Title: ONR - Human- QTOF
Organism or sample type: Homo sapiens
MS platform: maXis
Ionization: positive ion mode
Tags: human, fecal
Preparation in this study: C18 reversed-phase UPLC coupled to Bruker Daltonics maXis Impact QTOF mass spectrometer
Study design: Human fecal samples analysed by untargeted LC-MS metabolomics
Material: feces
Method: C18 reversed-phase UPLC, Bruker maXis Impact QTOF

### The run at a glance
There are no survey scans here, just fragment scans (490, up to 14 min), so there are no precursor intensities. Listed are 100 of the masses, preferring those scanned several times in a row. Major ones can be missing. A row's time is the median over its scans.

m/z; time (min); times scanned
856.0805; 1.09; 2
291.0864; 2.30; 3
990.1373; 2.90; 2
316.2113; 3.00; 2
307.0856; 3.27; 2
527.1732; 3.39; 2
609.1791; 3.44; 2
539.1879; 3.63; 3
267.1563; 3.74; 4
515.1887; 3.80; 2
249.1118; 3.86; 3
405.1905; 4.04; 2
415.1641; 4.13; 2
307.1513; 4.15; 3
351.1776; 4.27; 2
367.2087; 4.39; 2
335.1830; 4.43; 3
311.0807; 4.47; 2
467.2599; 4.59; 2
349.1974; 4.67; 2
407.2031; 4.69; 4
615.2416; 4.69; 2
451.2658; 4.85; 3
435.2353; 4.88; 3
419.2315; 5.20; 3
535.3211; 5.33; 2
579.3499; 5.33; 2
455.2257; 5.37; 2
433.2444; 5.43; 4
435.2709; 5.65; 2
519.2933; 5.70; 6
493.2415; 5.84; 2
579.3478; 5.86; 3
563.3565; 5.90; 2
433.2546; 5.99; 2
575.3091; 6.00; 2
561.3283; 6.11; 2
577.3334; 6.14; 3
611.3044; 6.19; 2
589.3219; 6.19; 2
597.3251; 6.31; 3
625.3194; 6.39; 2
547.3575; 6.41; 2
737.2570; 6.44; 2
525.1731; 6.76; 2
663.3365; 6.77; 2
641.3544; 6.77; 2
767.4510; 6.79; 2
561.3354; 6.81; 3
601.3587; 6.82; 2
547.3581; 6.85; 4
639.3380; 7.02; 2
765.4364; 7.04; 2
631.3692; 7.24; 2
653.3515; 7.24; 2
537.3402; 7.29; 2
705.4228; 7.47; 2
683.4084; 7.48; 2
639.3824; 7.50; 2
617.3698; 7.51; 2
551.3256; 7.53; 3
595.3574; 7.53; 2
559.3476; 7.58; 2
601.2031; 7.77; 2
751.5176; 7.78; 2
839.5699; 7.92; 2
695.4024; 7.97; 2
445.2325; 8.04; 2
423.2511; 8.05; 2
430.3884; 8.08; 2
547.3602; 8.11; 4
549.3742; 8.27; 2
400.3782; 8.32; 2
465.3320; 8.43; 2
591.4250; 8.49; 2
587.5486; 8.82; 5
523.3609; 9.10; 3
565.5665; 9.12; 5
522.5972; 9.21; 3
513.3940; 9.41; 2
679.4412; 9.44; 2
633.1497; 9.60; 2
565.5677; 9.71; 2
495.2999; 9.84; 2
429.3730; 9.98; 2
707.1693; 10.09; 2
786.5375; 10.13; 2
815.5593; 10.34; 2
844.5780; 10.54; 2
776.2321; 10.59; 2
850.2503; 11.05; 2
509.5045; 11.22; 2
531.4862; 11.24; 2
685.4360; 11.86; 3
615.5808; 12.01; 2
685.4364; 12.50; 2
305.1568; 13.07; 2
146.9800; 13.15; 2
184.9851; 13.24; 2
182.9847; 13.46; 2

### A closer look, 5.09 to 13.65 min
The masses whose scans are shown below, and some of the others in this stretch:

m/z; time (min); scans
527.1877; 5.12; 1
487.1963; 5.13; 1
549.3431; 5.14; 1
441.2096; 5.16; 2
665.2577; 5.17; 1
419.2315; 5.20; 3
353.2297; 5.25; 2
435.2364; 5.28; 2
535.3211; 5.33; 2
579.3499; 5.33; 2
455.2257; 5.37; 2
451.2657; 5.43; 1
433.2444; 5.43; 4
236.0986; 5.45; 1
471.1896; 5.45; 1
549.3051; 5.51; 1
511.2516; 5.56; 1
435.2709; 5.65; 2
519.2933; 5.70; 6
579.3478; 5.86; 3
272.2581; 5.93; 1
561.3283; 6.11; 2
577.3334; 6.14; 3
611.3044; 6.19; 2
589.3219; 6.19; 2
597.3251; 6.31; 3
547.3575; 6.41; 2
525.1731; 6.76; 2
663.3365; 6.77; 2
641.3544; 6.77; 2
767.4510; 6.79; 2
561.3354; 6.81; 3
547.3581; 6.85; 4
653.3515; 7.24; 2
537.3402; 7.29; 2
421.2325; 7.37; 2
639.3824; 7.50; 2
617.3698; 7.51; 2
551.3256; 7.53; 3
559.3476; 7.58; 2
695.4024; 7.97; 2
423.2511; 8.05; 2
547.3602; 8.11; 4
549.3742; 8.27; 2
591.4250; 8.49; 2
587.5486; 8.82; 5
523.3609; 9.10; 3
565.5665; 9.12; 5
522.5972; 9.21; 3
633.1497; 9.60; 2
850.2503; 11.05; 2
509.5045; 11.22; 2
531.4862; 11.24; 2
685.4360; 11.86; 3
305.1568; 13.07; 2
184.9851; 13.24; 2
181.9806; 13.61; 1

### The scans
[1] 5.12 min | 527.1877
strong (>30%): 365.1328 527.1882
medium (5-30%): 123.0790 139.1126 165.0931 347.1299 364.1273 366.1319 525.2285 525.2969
Losses from the precursor: C6H10O5 to 365.1328. Fragments with one fitting formula: 139.1126 C9H15O+.

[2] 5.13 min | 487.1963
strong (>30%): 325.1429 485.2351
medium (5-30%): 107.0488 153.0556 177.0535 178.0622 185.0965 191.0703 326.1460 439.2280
Losses from the precursor: C6H10O5 to 325.1429.

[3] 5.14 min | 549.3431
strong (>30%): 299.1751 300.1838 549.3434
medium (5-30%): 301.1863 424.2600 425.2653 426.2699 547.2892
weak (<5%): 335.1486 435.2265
Likely formula C32H44N4O4 ([M+H]+, ion C32H45N4O4+). This scan alone may not settle the call. Estimated probability 0.89.
Peak assignments: m/z 299.1751 C18H23N2O2+; m/z 300.1838 C18H24N2O2+•; m/z 425.2653 C27H37O4+; m/z 549.3434 C32H45N4O4+ (precursor)

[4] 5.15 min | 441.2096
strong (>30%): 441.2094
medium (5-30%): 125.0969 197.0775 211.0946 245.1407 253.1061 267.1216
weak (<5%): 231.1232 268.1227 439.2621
Best ion formula, uncertain: C20H34NaO9+.
Peak assignments: m/z 125.0969 C8H13O+; m/z 197.0775 C8H14NaO4+; m/z 211.0946 C9H16NaO4+; m/z 231.1232 C11H19O5+; m/z 441.2094 C20H34NaO9+ (precursor)

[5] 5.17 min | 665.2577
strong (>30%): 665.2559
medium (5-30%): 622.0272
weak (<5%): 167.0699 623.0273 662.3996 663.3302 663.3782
The ion is C34H42NaO12+. This ion alone may not settle the call.

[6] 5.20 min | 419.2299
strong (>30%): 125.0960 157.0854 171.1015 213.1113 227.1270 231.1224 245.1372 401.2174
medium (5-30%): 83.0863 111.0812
Losses from the precursor: H2O to 401.2174. Fragments with one fitting formula: 111.0812 C7H11O+, 83.0863 C6H11+. Ranked ion formulas (unconfirmed): C21H31N4O5+ 0.21.

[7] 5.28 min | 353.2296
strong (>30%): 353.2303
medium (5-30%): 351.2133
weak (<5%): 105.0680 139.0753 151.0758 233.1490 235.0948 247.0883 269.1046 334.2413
The ion is C18H34NaO5+. This scan alone may not settle the call.

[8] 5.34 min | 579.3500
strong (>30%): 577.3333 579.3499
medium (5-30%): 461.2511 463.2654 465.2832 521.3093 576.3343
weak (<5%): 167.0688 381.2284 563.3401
Best ion formula, uncertain: C30H52NaO9+.

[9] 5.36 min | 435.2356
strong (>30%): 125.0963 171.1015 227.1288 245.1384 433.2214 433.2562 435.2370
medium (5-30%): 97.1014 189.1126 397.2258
Fragments with one fitting formula: 97.1014 C7H13+.

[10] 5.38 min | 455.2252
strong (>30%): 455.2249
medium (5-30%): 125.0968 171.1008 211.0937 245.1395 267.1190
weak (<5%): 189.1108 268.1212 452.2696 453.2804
Best ion formula, uncertain: C21H36NaO9+.
Peak assignments: m/z 125.0968 C8H13O+; m/z 171.1008 C9H15O3+; m/z 189.1108 C9H17O4+; m/z 211.0937 C9H16NaO4+; m/z 245.1395 C12H21O5+; m/z 267.1190 C12H20NaO5+; m/z 455.2249 C21H36NaO9+ (precursor)

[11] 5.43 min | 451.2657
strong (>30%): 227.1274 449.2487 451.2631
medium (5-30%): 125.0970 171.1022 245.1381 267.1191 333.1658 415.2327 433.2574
Best ion formula, uncertain: C23H40NaO7+. Estimated probability 0.81.
Peak assignments: m/z 125.0970 C8H13O+; m/z 171.1022 C9H15O3+; m/z 227.1274 C12H19O4+; m/z 245.1381 C12H21O5+; m/z 267.1191 C12H20NaO5+; m/z 333.1658 C17H26NaO5+; m/z 433.2574 C23H38NaO6+ (loss of H2O); m/z 451.2631 C23H40NaO7+ (precursor)

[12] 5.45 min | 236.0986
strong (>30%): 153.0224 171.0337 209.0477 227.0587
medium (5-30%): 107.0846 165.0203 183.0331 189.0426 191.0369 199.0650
Likely calcium adduct ion: CaC8H22NO2S+. Estimated probability 0.66.

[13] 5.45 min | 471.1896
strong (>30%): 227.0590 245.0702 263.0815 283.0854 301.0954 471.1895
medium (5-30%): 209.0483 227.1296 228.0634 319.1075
Ranked ion formulas (unconfirmed): C21H32N2O8P+ 0.18; C26H28N2NaO5+ 0.08.

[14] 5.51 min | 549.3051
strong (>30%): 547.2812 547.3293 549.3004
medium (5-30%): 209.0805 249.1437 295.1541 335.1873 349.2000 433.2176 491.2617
Best ion formula, uncertain: C29H42N4NaO5+. This ion alone may not settle the call. Estimated probability 0.70.
Peak assignments: m/z 249.1437 C10H21N2O5+; m/z 433.2176 C23H30N4NaO3+; m/z 549.3004 C29H42N4NaO5+ (precursor)

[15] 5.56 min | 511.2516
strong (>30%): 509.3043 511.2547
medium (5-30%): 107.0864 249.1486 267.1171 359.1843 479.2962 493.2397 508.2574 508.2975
Best ion formula, uncertain: C24H40NaO10+. This scan alone may not settle the call.

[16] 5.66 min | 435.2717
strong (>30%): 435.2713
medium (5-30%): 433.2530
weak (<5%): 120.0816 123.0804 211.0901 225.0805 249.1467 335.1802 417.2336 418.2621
Best ion formula, uncertain: C23H40NaO6+. This scan alone may not settle the call.

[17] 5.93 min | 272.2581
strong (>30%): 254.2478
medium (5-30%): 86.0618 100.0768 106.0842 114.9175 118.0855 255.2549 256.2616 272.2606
Likely formula C16H33NO2 ([M+H]+, ion C16H34NO2+). Estimated probability 0.81.
Peak assignments: m/z 100.0768 C5H10NO+; m/z 118.0855 C5H12NO2+; m/z 254.2478 C16H32NO+ (loss of H2O); m/z 272.2606 C16H34NO2+ (precursor)
Structure candidates for C16H33NO2 [M+H]+, most likely first: CCCCCCCCCCCCN1CCOC(O)C1 (in silico) 0.11; none of these 0.89

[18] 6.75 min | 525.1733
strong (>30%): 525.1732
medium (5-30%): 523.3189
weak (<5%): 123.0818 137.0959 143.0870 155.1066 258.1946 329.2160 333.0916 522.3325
Best ion formula, uncertain: C26H30NaO10+.

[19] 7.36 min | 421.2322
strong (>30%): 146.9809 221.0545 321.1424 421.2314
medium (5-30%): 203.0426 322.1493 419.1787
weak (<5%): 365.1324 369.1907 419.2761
The ion is C18H39NaO7P+. Estimated probability 1.00. Class: Organic phosphoric acids and derivatives.
Peak assignments: m/z 146.9809 C2H5NaO4P+; m/z 221.0545 C6H15NaO5P+; m/z 321.1424 C12H27NaO6P+; m/z 421.2314 C18H39NaO7P+ (precursor)

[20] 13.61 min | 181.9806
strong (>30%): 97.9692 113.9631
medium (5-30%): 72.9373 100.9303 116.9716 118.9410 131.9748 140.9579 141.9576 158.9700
Reads as inorganic or metal-containing ion. Estimated probability 0.80.

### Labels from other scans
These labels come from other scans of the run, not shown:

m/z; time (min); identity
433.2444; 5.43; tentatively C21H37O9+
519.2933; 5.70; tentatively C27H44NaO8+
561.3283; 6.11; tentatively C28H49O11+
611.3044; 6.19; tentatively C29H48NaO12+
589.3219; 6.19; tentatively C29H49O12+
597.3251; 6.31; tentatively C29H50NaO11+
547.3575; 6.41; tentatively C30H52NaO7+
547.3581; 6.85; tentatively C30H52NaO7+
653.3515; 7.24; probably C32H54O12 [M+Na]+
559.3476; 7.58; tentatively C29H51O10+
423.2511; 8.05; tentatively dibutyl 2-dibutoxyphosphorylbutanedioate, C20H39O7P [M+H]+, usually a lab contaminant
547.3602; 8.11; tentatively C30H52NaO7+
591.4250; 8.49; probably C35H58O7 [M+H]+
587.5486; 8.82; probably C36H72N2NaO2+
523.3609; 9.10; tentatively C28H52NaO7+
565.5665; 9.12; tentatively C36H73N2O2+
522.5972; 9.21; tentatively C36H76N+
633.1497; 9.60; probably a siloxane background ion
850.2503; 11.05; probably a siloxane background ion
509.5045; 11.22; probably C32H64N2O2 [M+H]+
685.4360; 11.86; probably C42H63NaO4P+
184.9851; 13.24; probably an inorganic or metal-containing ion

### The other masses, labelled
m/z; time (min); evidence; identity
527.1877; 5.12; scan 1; unknown
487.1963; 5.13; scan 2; unknown
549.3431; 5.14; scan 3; probably C32H44N4O4 [M+H]+
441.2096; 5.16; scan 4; tentatively C20H34NaO9+
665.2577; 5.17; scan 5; probably C34H42NaO12+
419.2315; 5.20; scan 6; unknown
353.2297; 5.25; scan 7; probably C18H34NaO5+
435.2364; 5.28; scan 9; unknown
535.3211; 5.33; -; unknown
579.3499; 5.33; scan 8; tentatively C30H52NaO9+
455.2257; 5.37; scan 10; tentatively C21H36NaO9+
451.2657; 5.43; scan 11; tentatively C23H40NaO7+
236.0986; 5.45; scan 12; probably a calcium adduct ion
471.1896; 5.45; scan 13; unknown
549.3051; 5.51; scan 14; tentatively C29H42N4NaO5+
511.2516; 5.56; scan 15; tentatively C24H40NaO10+
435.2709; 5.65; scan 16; tentatively C23H40NaO6+
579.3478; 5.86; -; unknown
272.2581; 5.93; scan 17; probably C16H33NO2 [M+H]+
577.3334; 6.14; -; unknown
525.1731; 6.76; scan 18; tentatively C26H30NaO10+
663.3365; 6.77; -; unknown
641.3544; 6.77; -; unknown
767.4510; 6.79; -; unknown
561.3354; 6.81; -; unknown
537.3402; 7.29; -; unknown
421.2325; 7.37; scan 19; C18H39NaO7P+
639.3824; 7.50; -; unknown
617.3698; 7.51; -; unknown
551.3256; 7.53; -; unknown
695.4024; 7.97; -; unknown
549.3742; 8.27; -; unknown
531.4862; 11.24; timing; probably [M+Na]+ of the molecule that gives 509.5045 (C32H64N2O2)
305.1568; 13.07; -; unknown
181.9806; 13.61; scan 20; probably an inorganic or metal-containing ion

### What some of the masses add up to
- At 11.22 min, 2 masses probably come from one molecule, C32H64N2O2: 509.5045 [M+H]+ and 531.4862 [M+Na]+.